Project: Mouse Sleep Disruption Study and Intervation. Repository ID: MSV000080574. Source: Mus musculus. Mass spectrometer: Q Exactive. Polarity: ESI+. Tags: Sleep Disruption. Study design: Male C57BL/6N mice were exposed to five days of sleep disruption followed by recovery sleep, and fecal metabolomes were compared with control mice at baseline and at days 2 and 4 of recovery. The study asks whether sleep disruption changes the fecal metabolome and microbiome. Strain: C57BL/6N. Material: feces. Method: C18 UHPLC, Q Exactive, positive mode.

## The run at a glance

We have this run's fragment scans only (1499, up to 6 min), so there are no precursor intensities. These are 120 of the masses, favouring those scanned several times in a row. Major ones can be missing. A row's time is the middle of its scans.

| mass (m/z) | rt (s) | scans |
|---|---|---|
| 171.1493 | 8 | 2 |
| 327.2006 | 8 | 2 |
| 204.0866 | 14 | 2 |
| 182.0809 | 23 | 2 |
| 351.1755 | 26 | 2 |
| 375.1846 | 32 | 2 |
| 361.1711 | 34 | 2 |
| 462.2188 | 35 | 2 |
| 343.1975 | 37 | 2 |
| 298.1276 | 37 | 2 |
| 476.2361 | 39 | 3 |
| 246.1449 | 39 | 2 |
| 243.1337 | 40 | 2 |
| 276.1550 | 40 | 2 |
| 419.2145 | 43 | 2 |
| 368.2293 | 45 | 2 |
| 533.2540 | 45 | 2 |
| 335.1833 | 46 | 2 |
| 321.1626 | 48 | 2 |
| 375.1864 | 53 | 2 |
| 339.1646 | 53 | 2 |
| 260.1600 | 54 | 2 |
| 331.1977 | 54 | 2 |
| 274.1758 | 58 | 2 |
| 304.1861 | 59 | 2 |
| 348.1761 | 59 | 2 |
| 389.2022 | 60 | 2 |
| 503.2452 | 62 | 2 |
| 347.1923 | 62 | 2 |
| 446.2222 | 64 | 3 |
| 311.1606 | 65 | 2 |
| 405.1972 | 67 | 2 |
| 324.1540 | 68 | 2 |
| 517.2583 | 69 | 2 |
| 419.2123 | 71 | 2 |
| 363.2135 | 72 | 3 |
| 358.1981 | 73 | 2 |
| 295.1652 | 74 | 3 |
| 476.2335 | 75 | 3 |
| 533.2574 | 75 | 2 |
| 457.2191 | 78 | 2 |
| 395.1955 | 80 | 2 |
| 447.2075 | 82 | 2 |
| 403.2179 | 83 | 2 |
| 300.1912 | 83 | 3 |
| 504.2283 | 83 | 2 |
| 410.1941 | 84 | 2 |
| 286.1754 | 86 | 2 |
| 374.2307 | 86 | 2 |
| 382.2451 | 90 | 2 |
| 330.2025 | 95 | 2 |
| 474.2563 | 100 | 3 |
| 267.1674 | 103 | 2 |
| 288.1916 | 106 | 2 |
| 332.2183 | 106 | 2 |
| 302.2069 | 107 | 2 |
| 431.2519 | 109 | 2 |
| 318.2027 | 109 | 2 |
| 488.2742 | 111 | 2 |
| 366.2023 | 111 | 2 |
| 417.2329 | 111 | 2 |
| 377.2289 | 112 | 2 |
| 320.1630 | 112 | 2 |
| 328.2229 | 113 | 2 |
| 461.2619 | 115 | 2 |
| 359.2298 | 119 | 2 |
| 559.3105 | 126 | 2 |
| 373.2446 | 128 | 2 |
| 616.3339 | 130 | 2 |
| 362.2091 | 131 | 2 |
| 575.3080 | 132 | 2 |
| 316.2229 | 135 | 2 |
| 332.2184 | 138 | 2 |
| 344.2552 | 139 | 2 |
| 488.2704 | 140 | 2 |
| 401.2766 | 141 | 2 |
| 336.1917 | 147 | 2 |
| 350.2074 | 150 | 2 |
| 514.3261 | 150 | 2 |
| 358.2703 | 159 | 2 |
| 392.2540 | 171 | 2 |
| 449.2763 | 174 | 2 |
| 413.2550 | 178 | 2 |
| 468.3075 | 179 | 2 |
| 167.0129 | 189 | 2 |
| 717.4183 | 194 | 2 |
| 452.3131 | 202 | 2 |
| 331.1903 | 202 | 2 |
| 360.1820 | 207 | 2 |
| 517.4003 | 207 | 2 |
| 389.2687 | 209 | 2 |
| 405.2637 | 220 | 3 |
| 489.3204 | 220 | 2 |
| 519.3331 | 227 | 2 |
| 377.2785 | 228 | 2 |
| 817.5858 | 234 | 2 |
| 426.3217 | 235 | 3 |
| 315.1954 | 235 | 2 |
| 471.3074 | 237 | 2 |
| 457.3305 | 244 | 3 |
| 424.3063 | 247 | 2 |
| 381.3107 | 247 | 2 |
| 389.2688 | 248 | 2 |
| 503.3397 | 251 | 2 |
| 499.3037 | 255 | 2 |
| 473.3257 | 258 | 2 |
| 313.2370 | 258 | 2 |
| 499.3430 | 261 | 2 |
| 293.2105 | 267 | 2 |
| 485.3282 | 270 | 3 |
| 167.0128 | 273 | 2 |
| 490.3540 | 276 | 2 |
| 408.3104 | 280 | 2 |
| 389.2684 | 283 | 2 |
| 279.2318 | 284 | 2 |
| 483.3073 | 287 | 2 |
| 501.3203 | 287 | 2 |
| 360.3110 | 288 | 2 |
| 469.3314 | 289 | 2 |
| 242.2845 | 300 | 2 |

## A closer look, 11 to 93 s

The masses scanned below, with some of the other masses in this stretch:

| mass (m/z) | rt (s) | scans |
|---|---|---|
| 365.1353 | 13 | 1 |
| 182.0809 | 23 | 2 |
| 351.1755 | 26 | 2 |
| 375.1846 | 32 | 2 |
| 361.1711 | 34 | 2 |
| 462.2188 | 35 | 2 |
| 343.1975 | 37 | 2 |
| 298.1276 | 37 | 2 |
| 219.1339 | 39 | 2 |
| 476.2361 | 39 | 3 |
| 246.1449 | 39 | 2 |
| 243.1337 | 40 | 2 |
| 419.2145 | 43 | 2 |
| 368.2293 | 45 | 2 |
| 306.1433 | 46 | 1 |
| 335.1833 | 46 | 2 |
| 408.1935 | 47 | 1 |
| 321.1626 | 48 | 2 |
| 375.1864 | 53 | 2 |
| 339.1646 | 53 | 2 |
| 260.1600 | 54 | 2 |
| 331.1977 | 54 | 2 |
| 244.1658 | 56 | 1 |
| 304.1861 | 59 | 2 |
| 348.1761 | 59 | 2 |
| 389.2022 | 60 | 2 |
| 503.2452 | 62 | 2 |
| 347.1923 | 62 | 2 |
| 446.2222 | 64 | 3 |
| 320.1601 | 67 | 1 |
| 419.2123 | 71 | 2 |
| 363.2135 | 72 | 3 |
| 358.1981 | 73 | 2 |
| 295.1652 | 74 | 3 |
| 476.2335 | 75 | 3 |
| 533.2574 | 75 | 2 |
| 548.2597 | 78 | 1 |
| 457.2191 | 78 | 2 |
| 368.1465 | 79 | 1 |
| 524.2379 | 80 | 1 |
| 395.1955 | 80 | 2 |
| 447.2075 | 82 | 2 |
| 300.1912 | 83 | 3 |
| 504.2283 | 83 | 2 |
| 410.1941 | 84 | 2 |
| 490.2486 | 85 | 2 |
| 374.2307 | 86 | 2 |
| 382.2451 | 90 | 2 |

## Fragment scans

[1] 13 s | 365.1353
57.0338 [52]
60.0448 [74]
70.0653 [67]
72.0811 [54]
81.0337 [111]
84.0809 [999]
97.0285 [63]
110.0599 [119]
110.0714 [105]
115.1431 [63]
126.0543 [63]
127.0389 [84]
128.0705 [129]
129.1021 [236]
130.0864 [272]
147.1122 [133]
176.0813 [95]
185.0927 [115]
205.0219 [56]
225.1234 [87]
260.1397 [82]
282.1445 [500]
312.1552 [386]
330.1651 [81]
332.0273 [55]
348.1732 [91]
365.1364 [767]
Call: Low-mass fragments fit 147.1122 C6H15N2O2+, 130.0864 C6H12NO2+, 84.0809 C5H10N+, 81.0337 C5H5O+, 72.0811 C4H10N+, 70.0653 C4H8N+, 60.0448 C2H6NO+, 57.0338 C3H5O+. Often a marker: 84.0809 (lysine or pipecolate immonium); isomers are possible.

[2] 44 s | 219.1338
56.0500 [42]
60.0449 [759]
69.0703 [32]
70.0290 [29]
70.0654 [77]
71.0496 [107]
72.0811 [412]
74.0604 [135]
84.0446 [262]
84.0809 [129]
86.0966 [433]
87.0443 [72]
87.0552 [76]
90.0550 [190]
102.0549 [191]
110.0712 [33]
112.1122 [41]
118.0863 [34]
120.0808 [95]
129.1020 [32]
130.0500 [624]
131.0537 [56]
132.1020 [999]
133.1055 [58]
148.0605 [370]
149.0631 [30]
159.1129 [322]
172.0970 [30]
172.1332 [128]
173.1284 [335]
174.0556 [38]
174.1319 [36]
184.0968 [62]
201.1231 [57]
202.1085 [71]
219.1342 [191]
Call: Likely formula C9H18N2O4 ([M+H]+, ion C9H19N2O4+). Confidence 0.98. Class: Carboxylic acids and derivatives.
Annotated peaks: m/z 219.1342 C9H19N2O4+ precursor; m/z 202.1085 C9H16NO4+; m/z 201.1231 C9H17N2O3+; m/z 184.0968 C9H14NO3+; m/z 173.1284 C8H17N2O2+; m/z 159.1129 C7H15N2O2+; m/z 148.0605 C5H10NO4+; m/z 132.1020 C6H14NO2+; m/z 130.0500 C5H8NO3+; m/z 112.1122 C7H14N+; m/z 102.0549 C4H8NO2+; m/z 90.0550 C3H8NO2+; m/z 87.0552 C3H7N2O+; m/z 87.0443 C4H7O2+; m/z 86.0966 C5H12N+; m/z 84.0809 C5H10N+; m/z 84.0446 C4H6NO+; m/z 74.0604 C3H8NO+; m/z 72.0811 C4H10N+; m/z 71.0496 C4H7O+; m/z 70.0654 C4H8N+; m/z 60.0449 C2H6NO+; m/z 56.0500 C3H6N+

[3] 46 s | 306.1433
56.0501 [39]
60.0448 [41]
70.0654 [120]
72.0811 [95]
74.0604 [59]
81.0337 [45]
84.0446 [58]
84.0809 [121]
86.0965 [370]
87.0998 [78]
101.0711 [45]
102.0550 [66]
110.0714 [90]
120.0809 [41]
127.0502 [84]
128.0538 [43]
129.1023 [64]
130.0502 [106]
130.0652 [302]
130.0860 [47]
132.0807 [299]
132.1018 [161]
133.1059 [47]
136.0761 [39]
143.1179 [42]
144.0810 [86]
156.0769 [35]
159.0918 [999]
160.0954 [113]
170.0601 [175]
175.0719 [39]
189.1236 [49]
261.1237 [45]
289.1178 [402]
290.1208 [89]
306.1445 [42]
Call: Likely formula C15H19N3O4 ([M+H]+, ion C15H20N3O4+). Confidence 0.76.
Annotated peaks: m/z 306.1445 C15H20N3O4+ precursor; m/z 289.1178 C15H17N2O4+; m/z 261.1237 C14H17N2O3+; m/z 170.0601 C11H8NO+; m/z 159.0918 C10H11N2+; m/z 144.0810 C10H10N+; m/z 143.1179 C7H15N2O+; m/z 132.1018 C6H14NO2+; m/z 132.0807 C9H10N+; m/z 130.0860 C6H12NO2+; m/z 130.0652 C9H8N+; m/z 130.0502 C5H8NO3+; m/z 129.1023 C6H13N2O+; m/z 127.0502 C5H7N2O2+; m/z 110.0714 C5H8N3+; m/z 102.0550 C4H8NO2+; m/z 101.0711 C4H9N2O+; m/z 86.0965 C5H12N+; m/z 84.0809 C5H10N+; m/z 84.0446 C4H6NO+; m/z 81.0337 C5H5O+; m/z 74.0604 C3H8NO+; m/z 72.0811 C4H10N+; m/z 70.0654 C4H8N+; m/z 60.0448 C2H6NO+

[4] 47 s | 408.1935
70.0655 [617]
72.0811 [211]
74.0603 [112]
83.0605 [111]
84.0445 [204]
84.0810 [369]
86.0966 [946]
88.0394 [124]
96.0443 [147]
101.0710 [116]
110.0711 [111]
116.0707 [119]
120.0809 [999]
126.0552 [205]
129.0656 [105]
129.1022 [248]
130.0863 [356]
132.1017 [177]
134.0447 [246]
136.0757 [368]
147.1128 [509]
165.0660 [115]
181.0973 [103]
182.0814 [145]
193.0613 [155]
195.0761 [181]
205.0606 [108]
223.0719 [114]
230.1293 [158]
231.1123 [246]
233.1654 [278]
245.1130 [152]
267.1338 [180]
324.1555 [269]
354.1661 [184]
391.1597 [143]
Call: Formula C20H26FN3O5 ([M+H]+), rings plus double bonds: 9. No structure assigned.
Annotated peaks: m/z 324.1555 C15H22N3O5+; m/z 245.1130 C10H17N2O5+; m/z 231.1123 C13H15N2O2+; m/z 205.0606 C10H9N2O3+; m/z 195.0761 C9H11N2O3+; m/z 182.0814 C9H12NO3+; m/z 181.0973 C9H13N2O2+; m/z 165.0660 C8H9N2O2+; m/z 147.1128 C6H15N2O2+; m/z 136.0757 C8H10NO+; m/z 134.0447 C4H8NO4+; m/z 132.1017 C6H14NO2+; m/z 130.0863 C6H12NO2+; m/z 129.1022 C6H13N2O+; m/z 129.0656 C5H9N2O2+; m/z 116.0707 C5H10NO2+; m/z 110.0711 C5H8N3+; m/z 101.0710 C4H9N2O+; m/z 96.0443 C5H6NO+; m/z 88.0394 C3H6NO2+; m/z 86.0966 C5H12N+; m/z 84.0810 C5H10N+; m/z 84.0445 C4H6NO+; m/z 83.0605 C4H7N2+; m/z 74.0603 C3H8NO+; m/z 72.0811 C4H10N+; m/z 70.0655 C4H8N+

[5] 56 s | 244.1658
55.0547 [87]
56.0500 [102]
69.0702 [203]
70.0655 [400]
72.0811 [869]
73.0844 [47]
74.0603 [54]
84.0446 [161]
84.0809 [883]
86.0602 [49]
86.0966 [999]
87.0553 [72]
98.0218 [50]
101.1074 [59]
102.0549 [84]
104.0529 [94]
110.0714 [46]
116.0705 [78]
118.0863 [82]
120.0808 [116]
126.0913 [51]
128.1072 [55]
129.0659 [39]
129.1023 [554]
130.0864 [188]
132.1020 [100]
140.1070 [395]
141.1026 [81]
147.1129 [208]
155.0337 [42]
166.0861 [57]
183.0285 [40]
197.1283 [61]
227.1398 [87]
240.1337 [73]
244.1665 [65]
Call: Likely formula C11H21N3O3 ([M+H]+, ion C11H22N3O3+). Confidence 0.85. Class: Carboxylic acids and derivatives.
Annotated peaks: m/z 244.1665 C11H22N3O3+ precursor; m/z 227.1398 C11H19N2O3+; m/z 197.1283 C10H17N2O2+; m/z 166.0861 C9H12NO2+; m/z 147.1129 C6H15N2O2+; m/z 141.1026 C7H13N2O+; m/z 140.1070 C8H14NO+; m/z 132.1020 C6H14NO2+; m/z 130.0864 C6H12NO2+; m/z 129.1023 C6H13N2O+; m/z 128.1072 C7H14NO+; m/z 126.0913 C7H12NO+; m/z 118.0863 C5H12NO2+; m/z 116.0705 C5H10NO2+; m/z 110.0714 C5H8N3+; m/z 102.0549 C4H8NO2+; m/z 101.1074 C5H13N2+; m/z 87.0553 C3H7N2O+; m/z 86.0966 C5H12N+; m/z 86.0602 C4H8NO+; m/z 84.0809 C5H10N+; m/z 84.0446 C4H6NO+; m/z 74.0603 C3H8NO+; m/z 72.0811 C4H10N+; m/z 70.0655 C4H8N+; m/z 69.0702 C5H9+; m/z 56.0500 C3H6N+; m/z 55.0547 C4H7+

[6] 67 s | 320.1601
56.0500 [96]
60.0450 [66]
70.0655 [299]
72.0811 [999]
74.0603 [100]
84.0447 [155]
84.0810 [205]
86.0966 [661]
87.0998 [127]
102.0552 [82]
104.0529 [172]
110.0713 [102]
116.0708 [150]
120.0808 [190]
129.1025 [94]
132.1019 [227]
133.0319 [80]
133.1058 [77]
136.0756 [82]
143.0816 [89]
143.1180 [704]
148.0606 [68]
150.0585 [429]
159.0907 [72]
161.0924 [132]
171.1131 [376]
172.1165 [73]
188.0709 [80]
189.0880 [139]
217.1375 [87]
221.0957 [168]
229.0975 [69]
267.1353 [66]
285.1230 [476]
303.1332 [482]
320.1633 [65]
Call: Best ion formula, uncertain: C16H22N3O4+. Another ion of the same compound would help confirm this. Confidence 0.82.
Annotated peaks: m/z 320.1633 C16H22N3O4+ precursor; m/z 303.1332 C16H19N2O4+; m/z 285.1230 C16H17N2O3+; m/z 267.1353 C13H19N2O4+; m/z 229.0975 C13H13N2O2+; m/z 221.0957 C14H11N3+•; m/z 189.0880 C7H13N2O4+; m/z 188.0709 C11H10NO2+; m/z 171.1131 C8H15N2O2+; m/z 161.0924 C6H13N2O3+; m/z 148.0606 C5H10NO4+; m/z 143.1180 C7H15N2O+; m/z 143.0816 C6H11N2O2+; m/z 136.0756 C8H10NO+; m/z 132.1019 C6H14NO2+; m/z 129.1025 C6H13N2O+; m/z 116.0708 C5H10NO2+; m/z 110.0713 C5H8N3+; m/z 102.0552 C4H8NO2+; m/z 86.0966 C5H12N+; m/z 84.0810 C5H10N+; m/z 84.0447 C4H6NO+; m/z 74.0603 C3H8NO+; m/z 72.0811 C4H10N+; m/z 70.0655 C4H8N+; m/z 60.0450 C2H6NO+; m/z 56.0500 C3H6N+

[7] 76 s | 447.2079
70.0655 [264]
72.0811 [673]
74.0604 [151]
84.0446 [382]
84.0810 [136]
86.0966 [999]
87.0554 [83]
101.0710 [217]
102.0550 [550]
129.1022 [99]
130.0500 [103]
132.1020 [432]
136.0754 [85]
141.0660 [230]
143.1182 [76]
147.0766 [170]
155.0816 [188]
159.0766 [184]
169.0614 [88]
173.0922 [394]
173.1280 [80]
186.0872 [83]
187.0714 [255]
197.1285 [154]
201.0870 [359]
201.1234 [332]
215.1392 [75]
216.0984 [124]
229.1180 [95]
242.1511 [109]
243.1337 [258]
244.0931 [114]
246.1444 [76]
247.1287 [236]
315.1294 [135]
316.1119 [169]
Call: Likely formula C18H30N4O9 ([M+H]+, ion C18H31N4O9+). Confidence 0.78.
Annotated peaks: m/z 315.1294 C12H19N4O6+; m/z 247.1287 C10H19N2O5+; m/z 246.1444 C10H20N3O4+; m/z 244.0931 C9H14N3O5+; m/z 243.1337 C11H19N2O4+; m/z 242.1511 C11H20N3O3+; m/z 229.1180 C10H17N2O4+; m/z 216.0984 C8H14N3O4+; m/z 215.1392 C10H19N2O3+; m/z 201.1234 C9H17N2O3+; m/z 201.0870 C8H13N2O4+; m/z 197.1285 C10H17N2O2+; m/z 187.0714 C7H11N2O4+; m/z 186.0872 C7H12N3O3+; m/z 173.1280 C8H17N2O2+; m/z 173.0922 C7H13N2O3+; m/z 169.0614 C7H9N2O3+; m/z 159.0766 C6H11N2O3+; m/z 155.0816 C7H11N2O2+; m/z 147.0766 C5H11N2O3+; m/z 143.1182 C7H15N2O+; m/z 141.0660 C6H9N2O2+; m/z 136.0754 C8H10NO+; m/z 132.1020 C6H14NO2+; m/z 130.0500 C5H8NO3+; m/z 129.1022 C6H13N2O+; m/z 102.0550 C4H8NO2+; m/z 101.0710 C4H9N2O+; m/z 87.0554 C3H7N2O+; m/z 86.0966 C5H12N+; m/z 84.0810 C5H10N+; m/z 84.0446 C4H6NO+; m/z 74.0604 C3H8NO+; m/z 72.0811 C4H10N+; m/z 70.0655 C4H8N+

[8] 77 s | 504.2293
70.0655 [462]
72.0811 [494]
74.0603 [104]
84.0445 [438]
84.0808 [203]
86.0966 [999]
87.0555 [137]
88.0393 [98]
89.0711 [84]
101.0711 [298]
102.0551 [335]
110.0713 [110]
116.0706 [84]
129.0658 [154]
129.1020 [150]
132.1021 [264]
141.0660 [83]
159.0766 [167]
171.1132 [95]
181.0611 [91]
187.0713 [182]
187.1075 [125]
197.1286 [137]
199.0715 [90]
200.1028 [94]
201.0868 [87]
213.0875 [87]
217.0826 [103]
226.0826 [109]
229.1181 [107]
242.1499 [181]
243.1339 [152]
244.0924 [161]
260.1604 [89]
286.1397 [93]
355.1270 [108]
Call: Likely formula C20H33N5O10 ([M+H]+, ion C20H34N5O10+). Confidence 0.73.
Annotated peaks: m/z 286.1397 C12H20N3O5+; m/z 260.1604 C11H22N3O4+; m/z 244.0924 C9H14N3O5+; m/z 243.1339 C11H19N2O4+; m/z 242.1499 C11H20N3O3+; m/z 229.1181 C10H17N2O4+; m/z 226.0826 C9H12N3O4+; m/z 217.0826 C8H13N2O5+; m/z 213.0875 C9H13N2O4+; m/z 201.0868 C8H13N2O4+; m/z 200.1028 C8H14N3O3+; m/z 199.0715 C8H11N2O4+; m/z 197.1286 C10H17N2O2+; m/z 187.1075 C8H15N2O3+; m/z 187.0713 C7H11N2O4+; m/z 181.0611 C8H9N2O3+; m/z 171.1132 C8H15N2O2+; m/z 159.0766 C6H11N2O3+; m/z 141.0660 C6H9N2O2+; m/z 132.1021 C6H14NO2+; m/z 129.1020 C6H13N2O+; m/z 129.0658 C5H9N2O2+; m/z 116.0706 C5H10NO2+; m/z 110.0713 C5H8N3+; m/z 102.0551 C4H8NO2+; m/z 101.0711 C4H9N2O+; m/z 89.0711 C3H9N2O+; m/z 88.0393 C3H6NO2+; m/z 87.0555 C3H7N2O+; m/z 86.0966 C5H12N+; m/z 84.0808 C5H10N+; m/z 84.0445 C4H6NO+; m/z 74.0603 C3H8NO+; m/z 72.0811 C4H10N+; m/z 70.0655 C4H8N+

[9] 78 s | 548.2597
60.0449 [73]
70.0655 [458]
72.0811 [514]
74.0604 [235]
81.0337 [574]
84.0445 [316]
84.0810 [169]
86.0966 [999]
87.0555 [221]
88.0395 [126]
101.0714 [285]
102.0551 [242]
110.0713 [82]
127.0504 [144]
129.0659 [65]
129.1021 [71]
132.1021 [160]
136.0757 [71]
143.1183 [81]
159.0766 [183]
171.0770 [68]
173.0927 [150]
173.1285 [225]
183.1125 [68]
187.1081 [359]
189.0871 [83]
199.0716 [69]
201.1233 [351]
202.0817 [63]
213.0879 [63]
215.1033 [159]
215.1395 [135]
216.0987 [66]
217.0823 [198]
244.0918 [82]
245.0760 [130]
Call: Best ion formula, uncertain: C22H38N5O11+. This scan alone may not settle the call. Confidence 0.69.
Annotated peaks: m/z 245.0760 C9H13N2O6+; m/z 244.0918 C9H14N3O5+; m/z 217.0823 C8H13N2O5+; m/z 216.0987 C8H14N3O4+; m/z 215.1395 C10H19N2O3+; m/z 215.1033 C9H15N2O4+; m/z 213.0879 C9H13N2O4+; m/z 202.0817 C7H12N3O4+; m/z 201.1233 C9H17N2O3+; m/z 199.0716 C8H11N2O4+; m/z 189.0871 C7H13N2O4+; m/z 187.1081 C8H15N2O3+; m/z 183.1125 C9H15N2O2+; m/z 173.1285 C8H17N2O2+; m/z 173.0927 C7H13N2O3+; m/z 171.0770 C7H11N2O3+; m/z 159.0766 C6H11N2O3+; m/z 143.1183 C7H15N2O+; m/z 136.0757 C8H10NO+; m/z 132.1021 C6H14NO2+; m/z 129.1021 C6H13N2O+; m/z 129.0659 C5H9N2O2+; m/z 127.0504 C5H7N2O2+; m/z 110.0713 C5H8N3+; m/z 102.0551 C4H8NO2+; m/z 101.0714 C4H9N2O+; m/z 88.0395 C3H6NO2+; m/z 87.0555 C3H7N2O+; m/z 86.0966 C5H12N+; m/z 84.0810 C5H10N+; m/z 84.0445 C4H6NO+; m/z 81.0337 C5H5O+; m/z 74.0604 C3H8NO+; m/z 72.0811 C4H10N+; m/z 70.0655 C4H8N+; m/z 60.0449 C2H6NO+

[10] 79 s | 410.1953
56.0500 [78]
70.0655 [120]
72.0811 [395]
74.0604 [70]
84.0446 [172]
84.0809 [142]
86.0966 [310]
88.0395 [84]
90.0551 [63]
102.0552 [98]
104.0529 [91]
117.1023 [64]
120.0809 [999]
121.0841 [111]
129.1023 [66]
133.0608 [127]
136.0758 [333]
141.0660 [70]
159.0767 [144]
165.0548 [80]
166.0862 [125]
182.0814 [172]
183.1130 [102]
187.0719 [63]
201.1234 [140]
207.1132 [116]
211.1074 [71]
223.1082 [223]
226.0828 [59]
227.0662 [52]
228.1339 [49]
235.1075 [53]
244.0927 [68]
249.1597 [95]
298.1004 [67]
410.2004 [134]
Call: Low-mass fragments fit 159.0767 C6H11N2O3+, 141.0660 C6H9N2O2+, 117.1023 C5H13N2O+, 102.0552 C4H8NO2+, 90.0551 C3H8NO2+, 88.0395 C3H6NO2+, 86.0966 C5H12N+, 84.0809 C5H10N+, 84.0446 C4H6NO+, 74.0604 C3H8NO+, 72.0811 C4H10N+, 70.0655 C4H8N+, 56.0500 C3H6N+. Often a marker: 86.0966 (leucine or isoleucine immonium), 84.0446 (glutamate or glutamine fragment); isomers are possible.

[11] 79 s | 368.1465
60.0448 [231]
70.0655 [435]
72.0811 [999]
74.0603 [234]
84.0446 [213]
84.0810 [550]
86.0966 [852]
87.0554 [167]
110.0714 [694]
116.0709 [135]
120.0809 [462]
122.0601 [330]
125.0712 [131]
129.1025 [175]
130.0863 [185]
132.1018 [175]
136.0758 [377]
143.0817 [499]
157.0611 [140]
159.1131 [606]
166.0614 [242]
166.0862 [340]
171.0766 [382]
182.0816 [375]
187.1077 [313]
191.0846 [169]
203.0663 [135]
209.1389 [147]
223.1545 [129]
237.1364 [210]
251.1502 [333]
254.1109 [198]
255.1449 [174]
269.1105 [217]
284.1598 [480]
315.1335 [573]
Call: Likely formula C16H21N3O7 ([M+H]+, ion C16H22N3O7+). Confidence 0.98.
Annotated peaks: m/z 284.1598 C13H22N3O4+; m/z 237.1364 C13H19NO3+•; m/z 203.0663 C7H11N2O5+; m/z 191.0846 C15H11+; m/z 187.1077 C8H15N2O3+; m/z 182.0816 C9H12NO3+; m/z 171.0766 C7H11N2O3+; m/z 166.0862 C9H12NO2+; m/z 166.0614 C7H8N3O2+; m/z 159.1131 C7H15N2O2+; m/z 157.0611 C6H9N2O3+; m/z 143.0817 C6H11N2O2+; m/z 136.0758 C8H10NO+; m/z 132.1018 C6H14NO2+; m/z 130.0863 C6H12NO2+; m/z 129.1025 C6H13N2O+; m/z 125.0712 C6H9N2O+; m/z 122.0601 C7H8NO+; m/z 116.0709 C5H10NO2+; m/z 110.0714 C5H8N3+; m/z 87.0554 C3H7N2O+; m/z 86.0966 C5H12N+; m/z 84.0810 C5H10N+; m/z 84.0446 C4H6NO+; m/z 74.0603 C3H8NO+; m/z 72.0811 C4H10N+; m/z 70.0655 C4H8N+; m/z 60.0448 C2H6NO+

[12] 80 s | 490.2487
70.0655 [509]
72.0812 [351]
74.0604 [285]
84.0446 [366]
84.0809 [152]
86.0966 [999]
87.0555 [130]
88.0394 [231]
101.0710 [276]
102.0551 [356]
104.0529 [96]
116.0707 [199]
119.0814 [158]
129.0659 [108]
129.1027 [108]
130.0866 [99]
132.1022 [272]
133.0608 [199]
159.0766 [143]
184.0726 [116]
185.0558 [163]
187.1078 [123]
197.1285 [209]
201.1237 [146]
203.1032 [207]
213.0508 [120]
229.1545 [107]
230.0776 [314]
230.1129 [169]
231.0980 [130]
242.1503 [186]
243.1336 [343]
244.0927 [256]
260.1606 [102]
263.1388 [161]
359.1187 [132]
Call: Best ion formula, uncertain: C20H36N5O9+. Confidence 0.53.
Annotated peaks: m/z 359.1187 C13H19N4O8+; m/z 263.1388 C14H19N2O3+; m/z 260.1606 C11H22N3O4+; m/z 244.0927 C9H14N3O5+; m/z 243.1336 C11H19N2O4+; m/z 242.1503 C11H20N3O3+; m/z 231.0980 C9H15N2O5+; m/z 230.1129 C9H16N3O4+; m/z 230.0776 C8H12N3O5+; m/z 229.1545 C11H21N2O3+; m/z 213.0508 C8H9N2O5+; m/z 203.1032 C8H15N2O4+; m/z 201.1237 C9H17N2O3+; m/z 197.1285 C10H17N2O2+; m/z 187.1078 C8H15N2O3+; m/z 185.0558 C7H9N2O4+; m/z 159.0766 C6H11N2O3+; m/z 133.0608 C4H9N2O3+; m/z 132.1022 C6H14NO2+; m/z 130.0866 C6H12NO2+; m/z 129.1027 C6H13N2O+; m/z 129.0659 C5H9N2O2+; m/z 119.0814 C4H11N2O2+; m/z 116.0707 C5H10NO2+; m/z 102.0551 C4H8NO2+; m/z 101.0710 C4H9N2O+; m/z 88.0394 C3H6NO2+; m/z 87.0555 C3H7N2O+; m/z 86.0966 C5H12N+; m/z 84.0809 C5H10N+; m/z 84.0446 C4H6NO+; m/z 74.0604 C3H8NO+; m/z 72.0812 C4H10N+; m/z 70.0655 C4H8N+

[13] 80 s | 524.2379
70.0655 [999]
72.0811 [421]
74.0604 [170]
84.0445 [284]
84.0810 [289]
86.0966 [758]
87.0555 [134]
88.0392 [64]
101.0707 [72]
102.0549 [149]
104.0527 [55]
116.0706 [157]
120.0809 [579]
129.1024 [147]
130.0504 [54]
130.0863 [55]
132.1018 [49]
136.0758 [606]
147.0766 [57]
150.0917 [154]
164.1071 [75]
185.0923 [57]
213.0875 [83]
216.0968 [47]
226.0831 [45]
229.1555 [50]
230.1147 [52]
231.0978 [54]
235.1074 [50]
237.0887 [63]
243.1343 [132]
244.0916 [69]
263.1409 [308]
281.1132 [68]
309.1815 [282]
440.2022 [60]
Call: Low-mass fragments fit 150.0917 C9H12NO+, 147.0766 C5H11N2O3+, 136.0758 C8H10NO+, 130.0504 C5H8NO3+, 129.1024 C6H13N2O+, 116.0706 C5H10NO2+, 102.0549 C4H8NO2+, 101.0707 C4H9N2O+, 88.0392 C3H6NO2+, 87.0555 C3H7N2O+, 86.0966 C5H12N+, 84.0810 C5H10N+, 84.0445 C4H6NO+, 74.0604 C3H8NO+, 72.0811 C4H10N+, 70.0655 C4H8N+. Often a marker: 136.0758 (tyrosine immonium), 86.0966 (leucine or isoleucine immonium), 84.0810 (lysine or pipecolate immonium); isomers are possible.

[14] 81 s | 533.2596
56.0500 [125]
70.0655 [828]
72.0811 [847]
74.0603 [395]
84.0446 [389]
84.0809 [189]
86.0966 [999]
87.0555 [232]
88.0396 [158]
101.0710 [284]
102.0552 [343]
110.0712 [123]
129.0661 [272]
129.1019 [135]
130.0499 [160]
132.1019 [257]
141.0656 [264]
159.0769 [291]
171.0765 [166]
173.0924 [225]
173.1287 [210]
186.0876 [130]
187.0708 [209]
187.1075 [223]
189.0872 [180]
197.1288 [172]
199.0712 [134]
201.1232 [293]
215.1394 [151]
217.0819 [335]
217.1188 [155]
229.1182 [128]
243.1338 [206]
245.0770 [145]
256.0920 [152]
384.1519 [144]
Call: Low-mass fragments fit 171.0765 C7H11N2O3+, 141.0656 C6H9N2O2+, 130.0499 C5H8NO3+, 129.0661 C5H9N2O2+, 110.0712 C5H8N3+, 102.0552 C4H8NO2+, 101.0710 C4H9N2O+, 88.0396 C3H6NO2+, 87.0555 C3H7N2O+, 86.0966 C5H12N+, 84.0809 C5H10N+, 84.0446 C4H6NO+, 74.0603 C3H8NO+, 72.0811 C4H10N+, 70.0655 C4H8N+, 56.0500 C3H6N+. Often a marker: 86.0966 (leucine or isoleucine immonium), 84.0809 (lysine or pipecolate immonium), 84.0446 (glutamate or glutamine fragment); isomers are possible.

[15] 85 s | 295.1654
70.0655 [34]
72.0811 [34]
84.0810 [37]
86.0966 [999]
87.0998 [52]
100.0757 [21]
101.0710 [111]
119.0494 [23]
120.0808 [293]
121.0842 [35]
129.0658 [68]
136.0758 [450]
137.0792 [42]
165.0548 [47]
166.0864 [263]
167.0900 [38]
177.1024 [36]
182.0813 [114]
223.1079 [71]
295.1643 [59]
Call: Likely H-Tyr-Leu-OH, CC(C)CC(NC(=O)C(N)Cc1ccc(O)cc1)C(=O)O or a close isomer (C15H22N2O4, [M+H]+). Confidence 0.76. Class: Carboxylic acids and derivatives.
Annotated peaks: m/z 295.1643 C15H23N2O4+ precursor; m/z 223.1079 C11H15N2O3+; m/z 182.0813 C9H12NO3+; m/z 166.0864 C9H12NO2+; m/z 165.0548 C9H9O3+; m/z 136.0758 C8H10NO+; m/z 129.0658 C5H9N2O2+; m/z 101.0710 C4H9N2O+; m/z 86.0966 C5H12N+

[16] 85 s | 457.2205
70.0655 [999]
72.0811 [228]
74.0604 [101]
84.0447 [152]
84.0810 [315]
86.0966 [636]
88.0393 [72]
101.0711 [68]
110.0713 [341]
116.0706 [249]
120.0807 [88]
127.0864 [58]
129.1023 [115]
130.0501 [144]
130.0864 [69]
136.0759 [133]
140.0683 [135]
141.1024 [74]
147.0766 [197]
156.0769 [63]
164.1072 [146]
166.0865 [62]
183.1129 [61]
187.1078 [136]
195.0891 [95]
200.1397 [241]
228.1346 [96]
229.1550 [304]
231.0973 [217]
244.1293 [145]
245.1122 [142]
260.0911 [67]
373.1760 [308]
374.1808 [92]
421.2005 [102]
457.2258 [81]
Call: Neutral losses: 2 H2O to 421.2005. Low-mass fragments fit 164.1072 C10H14NO+, 147.0766 C5H11N2O3+, 141.1024 C7H13N2O+, 136.0759 C8H10NO+, 130.0864 C6H12NO2+, 130.0501 C5H8NO3+, 116.0706 C5H10NO2+, 101.0711 C4H9N2O+, 88.0393 C3H6NO2+, 86.0966 C5H12N+, 84.0810 C5H10N+, 84.0447 C4H6NO+, 74.0604 C3H8NO+, 72.0811 C4H10N+, 70.0655 C4H8N+. Often a marker: 86.0966 (leucine or isoleucine immonium), 84.0810 (lysine or pipecolate immonium), 84.0447 (glutamate or glutamine fragment); isomers are possible.

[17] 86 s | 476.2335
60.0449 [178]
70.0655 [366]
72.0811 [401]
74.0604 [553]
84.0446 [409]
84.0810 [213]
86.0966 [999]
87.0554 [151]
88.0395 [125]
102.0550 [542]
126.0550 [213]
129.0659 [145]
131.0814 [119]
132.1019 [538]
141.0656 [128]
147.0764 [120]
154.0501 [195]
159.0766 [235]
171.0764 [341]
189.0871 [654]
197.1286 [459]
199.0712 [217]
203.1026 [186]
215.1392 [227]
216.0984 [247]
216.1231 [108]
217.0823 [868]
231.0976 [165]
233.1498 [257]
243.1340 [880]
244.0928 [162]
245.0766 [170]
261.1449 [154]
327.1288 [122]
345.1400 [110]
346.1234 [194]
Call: Best ion formula, uncertain: C18H38NO13+. Another ion of the same compound would help confirm this.

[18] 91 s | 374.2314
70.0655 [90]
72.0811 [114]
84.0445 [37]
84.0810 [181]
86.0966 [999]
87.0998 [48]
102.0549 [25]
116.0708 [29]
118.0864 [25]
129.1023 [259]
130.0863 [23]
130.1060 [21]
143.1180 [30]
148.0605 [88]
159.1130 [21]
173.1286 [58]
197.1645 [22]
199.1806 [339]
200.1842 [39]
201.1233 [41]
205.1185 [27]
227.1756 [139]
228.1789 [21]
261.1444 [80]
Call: [M+H]+ of C17H31N3O6; a weak lead is Ile-Ile-Glu, CCC(C)C(N)C(=O)NC(C(=O)NC(CCC(=O)O)C(=O)O)C(C)CC or something close to it. Confidence 0.51.
Annotated peaks: m/z 261.1444 C11H21N2O5+; m/z 227.1756 C12H23N2O2+; m/z 201.1233 C9H17N2O3+; m/z 199.1806 C11H23N2O+; m/z 173.1286 C8H17N2O2+; m/z 148.0605 C5H10NO4+; m/z 129.1023 C6H13N2O+; m/z 86.0966 C5H12N+; m/z 84.0810 C5H10N+; m/z 72.0811 C4H10N+; m/z 70.0655 C4H8N+
Candidates for C17H31N3O6 [M+H]+, with the chance of each: Ile-Ile-Glu, CCC(C)C(N)C(=O)NC(C(=O)NC(CCC(=O)O)C(=O)O)C(C)CC, p=0.16; Leu-Leu-Glu, CC(C)CC(N)C(=O)NC(CC(C)C)C(=O)NC(CCC(=O)O)C(=O)O, p=0.10; Ile-Leu-Glu, CCC(C)C(N)C(=O)NC(CC(C)C)C(=O)NC(CCC(=O)O)C(=O)O, p=0.07; Leu-Ile-Glu, CCC(C)C(NC(=O)C(N)CC(C)C)C(=O)NC(CCC(=O)O)C(=O)O, p=0.05; other, p=0.62

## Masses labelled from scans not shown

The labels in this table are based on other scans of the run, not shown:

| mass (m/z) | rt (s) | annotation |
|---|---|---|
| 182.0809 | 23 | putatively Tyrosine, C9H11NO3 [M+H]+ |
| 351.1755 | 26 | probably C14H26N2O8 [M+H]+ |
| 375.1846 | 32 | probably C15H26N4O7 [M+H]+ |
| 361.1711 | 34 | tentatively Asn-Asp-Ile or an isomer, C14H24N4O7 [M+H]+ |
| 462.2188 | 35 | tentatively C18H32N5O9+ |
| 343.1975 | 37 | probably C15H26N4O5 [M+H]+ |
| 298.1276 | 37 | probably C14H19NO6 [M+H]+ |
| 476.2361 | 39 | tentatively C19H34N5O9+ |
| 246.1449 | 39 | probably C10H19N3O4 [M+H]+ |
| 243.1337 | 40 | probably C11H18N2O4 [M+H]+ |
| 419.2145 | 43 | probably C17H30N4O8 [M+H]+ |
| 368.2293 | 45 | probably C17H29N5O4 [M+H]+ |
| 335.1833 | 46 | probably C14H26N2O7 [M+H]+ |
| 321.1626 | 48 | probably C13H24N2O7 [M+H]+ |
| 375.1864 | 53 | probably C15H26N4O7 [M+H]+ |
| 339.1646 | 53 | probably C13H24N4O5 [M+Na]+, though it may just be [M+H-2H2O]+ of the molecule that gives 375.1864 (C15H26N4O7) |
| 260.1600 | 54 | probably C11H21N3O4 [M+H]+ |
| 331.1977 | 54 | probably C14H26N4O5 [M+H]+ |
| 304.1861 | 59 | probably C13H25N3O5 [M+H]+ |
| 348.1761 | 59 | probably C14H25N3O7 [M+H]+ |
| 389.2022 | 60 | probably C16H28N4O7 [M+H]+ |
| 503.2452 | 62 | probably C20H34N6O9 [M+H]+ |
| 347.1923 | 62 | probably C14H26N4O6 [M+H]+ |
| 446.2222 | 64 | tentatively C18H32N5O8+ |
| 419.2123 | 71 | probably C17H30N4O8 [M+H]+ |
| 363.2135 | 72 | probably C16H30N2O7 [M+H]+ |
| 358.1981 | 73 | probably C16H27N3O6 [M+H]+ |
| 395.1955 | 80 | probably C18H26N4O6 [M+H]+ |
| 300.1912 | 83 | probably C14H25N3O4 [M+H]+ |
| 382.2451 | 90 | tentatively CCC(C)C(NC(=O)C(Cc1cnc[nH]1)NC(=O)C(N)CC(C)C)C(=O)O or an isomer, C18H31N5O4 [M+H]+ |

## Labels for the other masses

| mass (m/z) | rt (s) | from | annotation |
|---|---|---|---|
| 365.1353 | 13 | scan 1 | unknown |
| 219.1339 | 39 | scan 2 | probably C9H18N2O4 [M+H]+ |
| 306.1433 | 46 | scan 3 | probably C15H19N3O4 [M+H]+ |
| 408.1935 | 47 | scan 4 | probably C20H26FN3O5 [M+H]+ |
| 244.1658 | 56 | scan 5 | probably C11H21N3O3 [M+H]+ |
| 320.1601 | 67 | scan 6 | tentatively C16H22N3O4+ |
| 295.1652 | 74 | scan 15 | likely H-Tyr-Leu-OH or an isomer, C15H22N2O4 [M+H]+ |
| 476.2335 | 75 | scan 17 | tentatively C18H38NO13+ |
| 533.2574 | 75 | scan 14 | unknown |
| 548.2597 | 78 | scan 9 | tentatively C22H38N5O11+ |
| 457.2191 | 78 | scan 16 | unknown |
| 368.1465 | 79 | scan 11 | probably C16H21N3O7 [M+H]+ |
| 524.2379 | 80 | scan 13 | unknown |
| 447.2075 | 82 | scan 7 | probably C18H30N4O9 [M+H]+ |
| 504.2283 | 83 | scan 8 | probably C20H33N5O10 [M+H]+ |
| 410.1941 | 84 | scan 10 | unknown |
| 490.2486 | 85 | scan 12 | tentatively C20H36N5O9+ |
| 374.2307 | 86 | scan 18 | tentatively Ile-Ile-Glu or an isomer, C17H31N3O6 [M+H]+ |